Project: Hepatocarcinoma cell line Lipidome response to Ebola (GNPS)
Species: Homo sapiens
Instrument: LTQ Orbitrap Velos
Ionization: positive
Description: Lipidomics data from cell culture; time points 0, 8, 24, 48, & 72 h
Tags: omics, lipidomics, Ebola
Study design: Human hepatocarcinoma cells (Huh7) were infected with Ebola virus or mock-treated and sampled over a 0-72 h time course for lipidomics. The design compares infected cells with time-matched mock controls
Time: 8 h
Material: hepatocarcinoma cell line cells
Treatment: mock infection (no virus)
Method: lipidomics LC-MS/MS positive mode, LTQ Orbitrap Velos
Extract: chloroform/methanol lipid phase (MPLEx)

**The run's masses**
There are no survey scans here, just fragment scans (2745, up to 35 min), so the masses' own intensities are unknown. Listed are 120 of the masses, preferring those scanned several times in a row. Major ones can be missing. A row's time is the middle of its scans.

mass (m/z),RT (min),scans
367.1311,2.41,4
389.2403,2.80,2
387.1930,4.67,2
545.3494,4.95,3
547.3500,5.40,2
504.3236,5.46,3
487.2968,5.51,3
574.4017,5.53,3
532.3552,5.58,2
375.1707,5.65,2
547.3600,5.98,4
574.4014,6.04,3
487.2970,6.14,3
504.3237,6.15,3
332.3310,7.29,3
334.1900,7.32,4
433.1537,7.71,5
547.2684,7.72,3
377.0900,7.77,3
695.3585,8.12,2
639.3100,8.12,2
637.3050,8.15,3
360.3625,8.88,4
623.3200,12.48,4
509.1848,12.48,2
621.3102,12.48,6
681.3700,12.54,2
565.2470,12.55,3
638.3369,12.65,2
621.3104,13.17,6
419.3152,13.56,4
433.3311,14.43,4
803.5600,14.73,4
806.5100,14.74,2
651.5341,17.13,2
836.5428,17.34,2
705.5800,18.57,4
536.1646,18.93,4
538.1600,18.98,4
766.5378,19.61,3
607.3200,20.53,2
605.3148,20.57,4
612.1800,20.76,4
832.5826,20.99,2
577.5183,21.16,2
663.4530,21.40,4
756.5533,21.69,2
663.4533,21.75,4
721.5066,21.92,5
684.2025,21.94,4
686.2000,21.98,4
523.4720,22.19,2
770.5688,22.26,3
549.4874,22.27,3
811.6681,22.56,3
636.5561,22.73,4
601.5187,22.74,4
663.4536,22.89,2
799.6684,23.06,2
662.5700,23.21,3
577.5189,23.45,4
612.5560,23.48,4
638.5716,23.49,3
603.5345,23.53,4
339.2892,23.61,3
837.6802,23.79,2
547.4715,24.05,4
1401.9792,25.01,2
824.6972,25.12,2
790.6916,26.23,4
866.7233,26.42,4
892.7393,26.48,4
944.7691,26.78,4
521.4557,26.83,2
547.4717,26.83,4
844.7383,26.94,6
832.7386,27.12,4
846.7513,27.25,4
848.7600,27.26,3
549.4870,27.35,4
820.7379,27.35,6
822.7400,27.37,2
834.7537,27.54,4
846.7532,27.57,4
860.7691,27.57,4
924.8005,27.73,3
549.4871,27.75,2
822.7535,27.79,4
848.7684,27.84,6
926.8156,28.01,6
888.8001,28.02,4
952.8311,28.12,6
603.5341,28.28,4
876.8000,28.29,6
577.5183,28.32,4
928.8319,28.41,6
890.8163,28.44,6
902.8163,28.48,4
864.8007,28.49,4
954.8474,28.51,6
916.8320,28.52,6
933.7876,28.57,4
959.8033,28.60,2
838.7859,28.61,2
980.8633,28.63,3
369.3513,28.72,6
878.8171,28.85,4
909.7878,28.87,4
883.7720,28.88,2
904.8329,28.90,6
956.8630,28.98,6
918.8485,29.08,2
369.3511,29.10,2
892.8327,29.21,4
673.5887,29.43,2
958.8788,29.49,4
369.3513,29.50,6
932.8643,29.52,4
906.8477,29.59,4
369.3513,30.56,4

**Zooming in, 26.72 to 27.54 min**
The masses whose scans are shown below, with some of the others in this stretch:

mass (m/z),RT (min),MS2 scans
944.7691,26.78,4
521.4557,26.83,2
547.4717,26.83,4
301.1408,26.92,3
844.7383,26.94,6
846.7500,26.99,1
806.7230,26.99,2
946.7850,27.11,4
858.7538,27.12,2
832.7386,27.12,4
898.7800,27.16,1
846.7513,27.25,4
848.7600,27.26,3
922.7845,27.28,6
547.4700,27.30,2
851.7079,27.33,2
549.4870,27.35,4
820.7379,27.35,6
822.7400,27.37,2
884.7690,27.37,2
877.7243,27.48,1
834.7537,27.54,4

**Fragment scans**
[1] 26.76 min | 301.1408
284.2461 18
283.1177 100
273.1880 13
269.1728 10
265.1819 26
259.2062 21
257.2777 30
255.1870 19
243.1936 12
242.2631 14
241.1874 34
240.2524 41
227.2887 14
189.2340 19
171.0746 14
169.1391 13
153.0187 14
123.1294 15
The ion is C16H22NaO4+. This ion alone may not settle the call.

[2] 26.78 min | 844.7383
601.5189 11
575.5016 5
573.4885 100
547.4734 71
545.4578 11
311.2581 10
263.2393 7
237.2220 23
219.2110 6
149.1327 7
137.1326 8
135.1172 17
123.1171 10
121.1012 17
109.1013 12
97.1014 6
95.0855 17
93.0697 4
[M+NH4]+ of TG 50:4, C53H94O6 (rule-based lipid annotation). Only the total of carbons and double bonds is known.
Peak formulas, by exact mass: 93.0697 = C7H9+ | 95.0855 = C7H11+ | 97.1014 = C7H13+ | 109.1013 = C8H13+ | 121.1012 = C9H13+ | 123.1171 = C9H15+ | 135.1172 = C10H15+ | 137.1326 = C10H17+ | 149.1327 = C11H17+ | 219.2110 = C16H27+ | 237.2220 = C16H29O+ | 311.2581 = C19H35O3+ | 545.4578 = C35H61O4+ | 547.4734 = C35H63O4+ | 573.4885 = C37H65O4+ | 601.5189 = C39H69O4+

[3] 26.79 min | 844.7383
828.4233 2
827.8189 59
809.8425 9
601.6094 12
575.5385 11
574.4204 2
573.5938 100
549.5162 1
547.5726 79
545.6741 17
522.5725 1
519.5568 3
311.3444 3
Tentative composition C53H98NO6+. A better scan would help confirm this.

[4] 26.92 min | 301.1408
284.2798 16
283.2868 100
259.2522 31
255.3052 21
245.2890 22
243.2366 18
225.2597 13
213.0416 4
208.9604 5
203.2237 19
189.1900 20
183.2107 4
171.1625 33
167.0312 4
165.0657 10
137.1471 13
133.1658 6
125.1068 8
The ion is C16H22NaO4+. This ion alone may not settle the call.

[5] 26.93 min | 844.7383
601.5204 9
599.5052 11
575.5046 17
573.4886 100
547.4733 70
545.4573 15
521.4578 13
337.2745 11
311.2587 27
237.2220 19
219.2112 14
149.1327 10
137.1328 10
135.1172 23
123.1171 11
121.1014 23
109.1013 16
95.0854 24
[M+NH4]+ of TG 50:4, C53H94O6 (rule-based lipid annotation).
Peak formulas, by exact mass: 95.0854 = C7H11+ | 109.1013 = C8H13+ | 121.1014 = C9H13+ | 123.1171 = C9H15+ | 135.1172 = C10H15+ | 137.1328 = C10H17+ | 149.1327 = C11H17+ | 219.2112 = C16H27+ | 237.2220 = C16H29O+ | 311.2587 = C19H35O3+ | 337.2745 = C21H37O3+ | 521.4578 = C33H61O4+ | 545.4573 = C35H61O4+ | 547.4733 = C35H63O4+ | 573.4886 = C37H65O4+ | 575.5046 = C37H67O4+ | 599.5052 = C39H67O4+ | 601.5204 = C39H69O4+

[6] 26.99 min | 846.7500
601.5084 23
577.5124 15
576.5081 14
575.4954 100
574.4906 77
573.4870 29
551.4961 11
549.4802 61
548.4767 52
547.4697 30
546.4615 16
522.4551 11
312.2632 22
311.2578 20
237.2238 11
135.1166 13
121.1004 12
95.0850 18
Tentative composition C53H100NO6+. A better scan would help confirm this.

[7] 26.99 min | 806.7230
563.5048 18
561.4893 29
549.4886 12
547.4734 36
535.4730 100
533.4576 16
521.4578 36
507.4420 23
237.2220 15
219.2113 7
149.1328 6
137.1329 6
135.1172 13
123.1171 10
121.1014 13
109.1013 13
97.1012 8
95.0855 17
[M+NH4]+ of TG 47:2, C50H92O6 (rule-based lipid annotation).
Peak formulas, by exact mass: 95.0855 = C7H11+ | 97.1012 = C7H13+ | 109.1013 = C8H13+ | 121.1014 = C9H13+ | 123.1171 = C9H15+ | 135.1172 = C10H15+ | 137.1329 = C10H17+ | 149.1328 = C11H17+ | 219.2113 = C16H27+ | 237.2220 = C16H29O+ | 507.4420 = C32H59O4+ | 521.4578 = C33H61O4+ | 533.4576 = C34H61O4+ | 535.4730 = C34H63O4+ | 547.4734 = C35H63O4+ | 549.4886 = C35H65O4+ | 561.4893 = C36H65O4+ | 563.5048 = C36H67O4+

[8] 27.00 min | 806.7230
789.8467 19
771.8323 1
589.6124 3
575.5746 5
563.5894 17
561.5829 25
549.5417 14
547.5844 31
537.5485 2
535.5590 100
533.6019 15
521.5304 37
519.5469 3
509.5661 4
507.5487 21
Tentative composition C50H96NO6+. A better scan would help confirm this.

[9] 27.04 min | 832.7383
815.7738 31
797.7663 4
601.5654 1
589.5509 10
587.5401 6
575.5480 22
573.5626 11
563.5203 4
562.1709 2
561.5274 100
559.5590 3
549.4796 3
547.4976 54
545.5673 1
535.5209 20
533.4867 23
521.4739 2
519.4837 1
The ion is C52H98NO6+.

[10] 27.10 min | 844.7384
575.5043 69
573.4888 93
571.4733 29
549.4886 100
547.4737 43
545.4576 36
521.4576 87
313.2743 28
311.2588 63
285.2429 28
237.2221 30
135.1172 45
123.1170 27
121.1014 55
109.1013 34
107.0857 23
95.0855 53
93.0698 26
Level 3: TG 50:4 | C53H94O6 | [M+NH4]+.
Peak formulas, by exact mass: 93.0698 = C7H9+ | 95.0855 = C7H11+ | 107.0857 = C8H11+ | 109.1013 = C8H13+ | 121.1014 = C9H13+ | 123.1170 = C9H15+ | 135.1172 = C10H15+ | 237.2221 = C16H29O+ | 285.2429 = C17H33O3+ | 311.2588 = C19H35O3+ | 313.2743 = C19H37O3+ | 521.4576 = C33H61O4+ | 545.4576 = C35H61O4+ | 547.4737 = C35H63O4+ | 549.4886 = C35H65O4+ | 571.4733 = C37H63O4+ | 573.4888 = C37H65O4+ | 575.5043 = C37H67O4+

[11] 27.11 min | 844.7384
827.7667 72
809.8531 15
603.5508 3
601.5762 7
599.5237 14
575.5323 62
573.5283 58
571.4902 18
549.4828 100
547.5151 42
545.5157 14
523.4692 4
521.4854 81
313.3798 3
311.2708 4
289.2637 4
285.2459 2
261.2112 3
Tentative composition C53H98NO6+.

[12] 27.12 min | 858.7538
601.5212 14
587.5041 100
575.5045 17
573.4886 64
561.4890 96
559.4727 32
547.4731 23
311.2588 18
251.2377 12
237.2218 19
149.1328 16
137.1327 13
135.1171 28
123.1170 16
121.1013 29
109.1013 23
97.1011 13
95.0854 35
[M+NH4]+ of TG 51:4, C54H96O6 (rule-based lipid annotation).
Peak formulas, by exact mass: 95.0854 = C7H11+ | 97.1011 = C7H13+ | 109.1013 = C8H13+ | 121.1013 = C9H13+ | 123.1170 = C9H15+ | 135.1171 = C10H15+ | 137.1327 = C10H17+ | 149.1328 = C11H17+ | 237.2218 = C16H29O+ | 251.2377 = C17H31O+ | 311.2588 = C19H35O3+ | 547.4731 = C35H63O4+ | 559.4727 = C36H63O4+ | 561.4890 = C36H65O4+ | 573.4886 = C37H65O4+ | 575.5045 = C37H67O4+ | 587.5041 = C38H67O4+ | 601.5212 = C39H69O4+

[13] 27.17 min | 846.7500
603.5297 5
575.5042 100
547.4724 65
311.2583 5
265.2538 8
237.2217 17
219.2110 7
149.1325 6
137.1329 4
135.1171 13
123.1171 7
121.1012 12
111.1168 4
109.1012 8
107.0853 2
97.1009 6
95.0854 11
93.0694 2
[M+NH4]+ of TG 50:3, C53H96O6 (rule-based lipid annotation).
Peak formulas, by exact mass: 95.0854 = C7H11+ | 97.1009 = C7H13+ | 109.1012 = C8H13+ | 121.1012 = C9H13+ | 123.1171 = C9H15+ | 135.1171 = C10H15+ | 137.1329 = C10H17+ | 149.1325 = C11H17+ | 219.2110 = C16H27+ | 237.2217 = C16H29O+ | 265.2538 = C18H33O+ | 311.2583 = C19H35O3+ | 547.4724 = C35H63O4+ | 575.5042 = C37H67O4+

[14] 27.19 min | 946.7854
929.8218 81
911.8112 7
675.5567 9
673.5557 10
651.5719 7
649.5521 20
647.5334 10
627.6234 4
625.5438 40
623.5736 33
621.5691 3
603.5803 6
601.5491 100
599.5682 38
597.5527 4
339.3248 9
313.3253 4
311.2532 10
Tentative composition C61H104NO6+. Some main peaks are unassigned, so the spectrum may be mixed.

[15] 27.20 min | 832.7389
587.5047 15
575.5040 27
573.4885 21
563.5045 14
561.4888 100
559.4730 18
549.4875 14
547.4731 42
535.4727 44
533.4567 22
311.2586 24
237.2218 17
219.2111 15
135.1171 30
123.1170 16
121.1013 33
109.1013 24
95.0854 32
Level 3: TG 49:3 | C52H94O6 | [M+NH4]+.
Peak formulas, by exact mass: 95.0854 = C7H11+ | 109.1013 = C8H13+ | 121.1013 = C9H13+ | 123.1170 = C9H15+ | 135.1171 = C10H15+ | 219.2111 = C16H27+ | 237.2218 = C16H29O+ | 311.2586 = C19H35O3+ | 533.4567 = C34H61O4+ | 535.4727 = C34H63O4+ | 547.4731 = C35H63O4+ | 549.4875 = C35H65O4+ | 559.4730 = C36H63O4+ | 561.4888 = C36H65O4+ | 563.5045 = C36H67O4+ | 573.4885 = C37H65O4+ | 575.5040 = C37H67O4+ | 587.5047 = C38H67O4+

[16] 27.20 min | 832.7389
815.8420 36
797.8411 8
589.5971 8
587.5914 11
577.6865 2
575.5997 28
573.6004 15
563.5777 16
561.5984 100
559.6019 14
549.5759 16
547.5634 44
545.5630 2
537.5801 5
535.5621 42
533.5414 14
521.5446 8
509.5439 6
Tentative composition C52H98NO6+. A better scan would help confirm this.

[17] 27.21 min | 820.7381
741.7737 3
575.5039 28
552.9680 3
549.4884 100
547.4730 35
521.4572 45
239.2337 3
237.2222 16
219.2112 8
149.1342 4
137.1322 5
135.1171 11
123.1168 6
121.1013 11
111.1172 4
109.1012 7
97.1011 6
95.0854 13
Level 3: TG 48:2 | C51H94O6 | [M+NH4]+.
Peak formulas, by exact mass: 95.0854 = C7H11+ | 97.1011 = C7H13+ | 109.1012 = C8H13+ | 111.1172 = C8H15+ | 121.1013 = C9H13+ | 123.1168 = C9H15+ | 135.1171 = C10H15+ | 137.1322 = C10H17+ | 219.2112 = C16H27+ | 237.2222 = C16H29O+ | 521.4572 = C33H61O4+ | 547.4730 = C35H63O4+ | 549.4884 = C35H65O4+ | 575.5039 = C37H67O4+

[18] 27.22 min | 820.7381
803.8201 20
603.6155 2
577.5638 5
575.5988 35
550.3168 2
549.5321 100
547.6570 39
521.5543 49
Tentative composition C51H98NO6+.

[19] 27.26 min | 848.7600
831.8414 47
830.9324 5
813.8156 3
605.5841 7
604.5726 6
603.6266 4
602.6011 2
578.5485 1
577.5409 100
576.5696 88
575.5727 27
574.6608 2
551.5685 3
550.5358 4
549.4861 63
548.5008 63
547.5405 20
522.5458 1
The ion is C53H100NO6+. What was isolated is the M+2 isotope of that ion.

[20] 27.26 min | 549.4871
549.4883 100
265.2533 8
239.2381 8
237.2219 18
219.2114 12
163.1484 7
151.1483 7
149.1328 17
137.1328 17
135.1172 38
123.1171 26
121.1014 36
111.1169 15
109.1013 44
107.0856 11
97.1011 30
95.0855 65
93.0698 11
The ion is C35H65O4+. Class: Glycerolipids.
Peak formulas, by exact mass: 93.0698 = C7H9+ | 95.0855 = C7H11+ | 97.1011 = C7H13+ | 107.0856 = C8H11+ | 109.1013 = C8H13+ | 111.1169 = C8H15+ | 121.1014 = C9H13+ | 123.1171 = C9H15+ | 135.1172 = C10H15+ | 137.1328 = C10H17+ | 149.1328 = C11H17+ | 151.1483 = C11H19+ | 163.1484 = C12H19+ | 219.2114 = C16H27+ | 237.2219 = C16H29O+ | 239.2381 = C16H31O+ | 265.2533 = C18H33O+ | 549.4883 = precursor

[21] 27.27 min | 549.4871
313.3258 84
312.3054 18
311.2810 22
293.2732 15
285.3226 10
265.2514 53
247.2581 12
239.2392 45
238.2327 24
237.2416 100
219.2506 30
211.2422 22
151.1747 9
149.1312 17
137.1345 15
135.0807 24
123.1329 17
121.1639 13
Tentative composition C35H65O4+.

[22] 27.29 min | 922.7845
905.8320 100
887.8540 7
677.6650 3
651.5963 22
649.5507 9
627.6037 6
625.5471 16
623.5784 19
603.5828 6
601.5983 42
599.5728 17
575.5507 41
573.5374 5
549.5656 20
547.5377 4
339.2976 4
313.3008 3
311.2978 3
Tentative composition C59H104NO6+.

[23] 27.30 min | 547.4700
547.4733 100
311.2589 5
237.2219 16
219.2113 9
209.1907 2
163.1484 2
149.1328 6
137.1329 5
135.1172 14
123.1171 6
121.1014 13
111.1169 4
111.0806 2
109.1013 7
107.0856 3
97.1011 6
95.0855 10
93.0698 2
The ion is C35H63O4+. Class: Glycerolipids.
Peak formulas, by exact mass: 93.0698 = C7H9+ | 95.0855 = C7H11+ | 97.1011 = C7H13+ | 107.0856 = C8H11+ | 109.1013 = C8H13+ | 111.0806 = C7H11O+ | 111.1169 = C8H15+ | 121.1014 = C9H13+ | 123.1171 = C9H15+ | 135.1172 = C10H15+ | 137.1329 = C10H17+ | 149.1328 = C11H17+ | 163.1484 = C12H19+ | 209.1907 = C14H25O+ | 219.2113 = C16H27+ | 237.2219 = C16H29O+ | 311.2589 = C19H35O3+ | 547.4733 = precursor

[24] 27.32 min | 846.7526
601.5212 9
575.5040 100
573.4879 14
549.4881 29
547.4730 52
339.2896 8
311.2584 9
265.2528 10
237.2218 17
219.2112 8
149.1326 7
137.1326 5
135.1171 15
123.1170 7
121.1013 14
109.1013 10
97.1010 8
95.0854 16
triacylglycerol; TG 50:3; C53H96O6; [M+NH4]+.
Peak formulas, by exact mass: 95.0854 = C7H11+ | 97.1010 = C7H13+ | 109.1013 = C8H13+ | 121.1013 = C9H13+ | 123.1170 = C9H15+ | 135.1171 = C10H15+ | 137.1326 = C10H17+ | 149.1326 = C11H17+ | 219.2112 = C16H27+ | 237.2218 = C16H29O+ | 265.2528 = C18H33O+ | 311.2584 = C19H35O3+ | 339.2896 = C21H39O3+ | 547.4730 = C35H63O4+ | 549.4881 = C35H65O4+ | 573.4879 = C37H65O4+ | 575.5040 = C37H67O4+ | 601.5212 = C39H69O4+

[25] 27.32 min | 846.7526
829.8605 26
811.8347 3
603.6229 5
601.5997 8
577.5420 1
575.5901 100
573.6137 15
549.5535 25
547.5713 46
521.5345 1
Tentative composition C53H100NO6+. A better scan would help confirm this.

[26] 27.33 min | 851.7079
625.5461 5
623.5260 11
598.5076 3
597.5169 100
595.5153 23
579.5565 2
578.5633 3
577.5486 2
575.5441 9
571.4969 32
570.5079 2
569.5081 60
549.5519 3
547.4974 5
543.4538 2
Appears at about the same time as scan 13, and together they fit one molecule, C53H96O6, as [M+NH4]+ there and [M+Na]+ here. That would make the ion C53H96NaO6+.

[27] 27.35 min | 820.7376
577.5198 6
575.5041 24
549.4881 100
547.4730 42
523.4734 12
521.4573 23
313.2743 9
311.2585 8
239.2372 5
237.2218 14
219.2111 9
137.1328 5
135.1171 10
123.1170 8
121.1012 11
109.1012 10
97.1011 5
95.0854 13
triacylglycerol; TG 48:2; C51H94O6; [M+NH4]+.
Peak formulas, by exact mass: 95.0854 = C7H11+ | 97.1011 = C7H13+ | 109.1012 = C8H13+ | 121.1012 = C9H13+ | 123.1170 = C9H15+ | 135.1171 = C10H15+ | 137.1328 = C10H17+ | 219.2111 = C16H27+ | 237.2218 = C16H29O+ | 239.2372 = C16H31O+ | 311.2585 = C19H35O3+ | 313.2743 = C19H37O3+ | 521.4573 = C33H61O4+ | 523.4734 = C33H63O4+ | 547.4730 = C35H63O4+ | 549.4881 = C35H65O4+ | 575.5041 = C37H67O4+ | 577.5198 = C37H69O4+

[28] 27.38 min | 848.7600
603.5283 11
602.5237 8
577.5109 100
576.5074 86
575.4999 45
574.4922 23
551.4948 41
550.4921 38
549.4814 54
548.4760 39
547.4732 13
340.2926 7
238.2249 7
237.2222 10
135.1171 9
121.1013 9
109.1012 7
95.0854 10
Tentative composition C53H100NO6+. What was isolated is the M+2 isotope of that ion.

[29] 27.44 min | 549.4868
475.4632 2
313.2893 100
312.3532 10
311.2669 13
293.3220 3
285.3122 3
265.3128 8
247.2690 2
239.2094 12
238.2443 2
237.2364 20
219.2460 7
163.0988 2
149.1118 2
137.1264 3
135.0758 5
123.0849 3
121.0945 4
The ion is C35H65O4+. A better scan would help confirm this. Some main peaks are unassigned, so the spectrum may be mixed.

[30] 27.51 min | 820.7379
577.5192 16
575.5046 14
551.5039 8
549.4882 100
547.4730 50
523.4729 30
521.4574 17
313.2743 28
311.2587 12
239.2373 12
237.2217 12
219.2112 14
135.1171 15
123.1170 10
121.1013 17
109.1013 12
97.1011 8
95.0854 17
triacylglycerol; TG 48:2; C51H94O6; [M+NH4]+. Sum composition; the individual chains are not resolved.
Peak formulas, by exact mass: 95.0854 = C7H11+ | 97.1011 = C7H13+ | 109.1013 = C8H13+ | 121.1013 = C9H13+ | 123.1170 = C9H15+ | 135.1171 = C10H15+ | 219.2112 = C16H27+ | 237.2217 = C16H29O+ | 239.2373 = C16H31O+ | 311.2587 = C19H35O3+ | 313.2743 = C19H37O3+ | 521.4574 = C33H61O4+ | 523.4729 = C33H63O4+ | 547.4730 = C35H63O4+ | 549.4882 = C35H65O4+ | 551.5039 = C35H67O4+ | 575.5046 = C37H67O4+ | 577.5192 = C37H69O4+

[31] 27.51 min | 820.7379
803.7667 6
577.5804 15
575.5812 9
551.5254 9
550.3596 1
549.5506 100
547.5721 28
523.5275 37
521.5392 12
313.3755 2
The ion is C51H98NO6+. Class: Glycerolipids. A better scan would help confirm this.

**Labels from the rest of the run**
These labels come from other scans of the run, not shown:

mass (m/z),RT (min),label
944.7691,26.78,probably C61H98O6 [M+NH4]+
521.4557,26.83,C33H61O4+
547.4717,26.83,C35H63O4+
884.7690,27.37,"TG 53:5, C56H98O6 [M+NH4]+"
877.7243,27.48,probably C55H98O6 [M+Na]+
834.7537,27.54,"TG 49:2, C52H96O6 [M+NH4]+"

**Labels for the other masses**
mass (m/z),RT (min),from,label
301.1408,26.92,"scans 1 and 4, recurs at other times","probably C16H22NaO4+ (perhaps background, or a peak's tail)"
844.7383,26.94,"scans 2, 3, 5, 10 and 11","TG 50:4, C53H94O6 [M+NH4]+"
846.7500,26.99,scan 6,tentatively C53H100NO6+
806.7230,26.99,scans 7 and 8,"TG 47:2, C50H92O6 [M+NH4]+"
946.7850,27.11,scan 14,tentatively C61H104NO6+ (the spectrum may be mixed)
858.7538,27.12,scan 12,"TG 51:4, C54H96O6 [M+NH4]+"
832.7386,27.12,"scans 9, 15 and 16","TG 49:3, C52H94O6 [M+NH4]+"
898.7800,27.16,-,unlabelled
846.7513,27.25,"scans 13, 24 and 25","TG 50:3, C53H96O6 [M+NH4]+"
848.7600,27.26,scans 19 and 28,perhaps an isotope peak of C53H100NO6+
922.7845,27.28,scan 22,tentatively C59H104NO6+
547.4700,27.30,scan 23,C35H63O4+
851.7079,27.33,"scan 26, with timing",probably [M+Na]+ of the molecule that gives 846.7513 (TG 50:3)
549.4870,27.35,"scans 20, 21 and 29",C35H65O4+
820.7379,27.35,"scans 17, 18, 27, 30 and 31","TG 48:2, C51H94O6 [M+NH4]+"
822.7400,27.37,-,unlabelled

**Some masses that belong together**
- At 27.25 min, 2 masses probably come from one molecule, TG 50:3 (C53H96O6): 846.7513 [M+NH4]+ and 851.7079 [M+Na]+.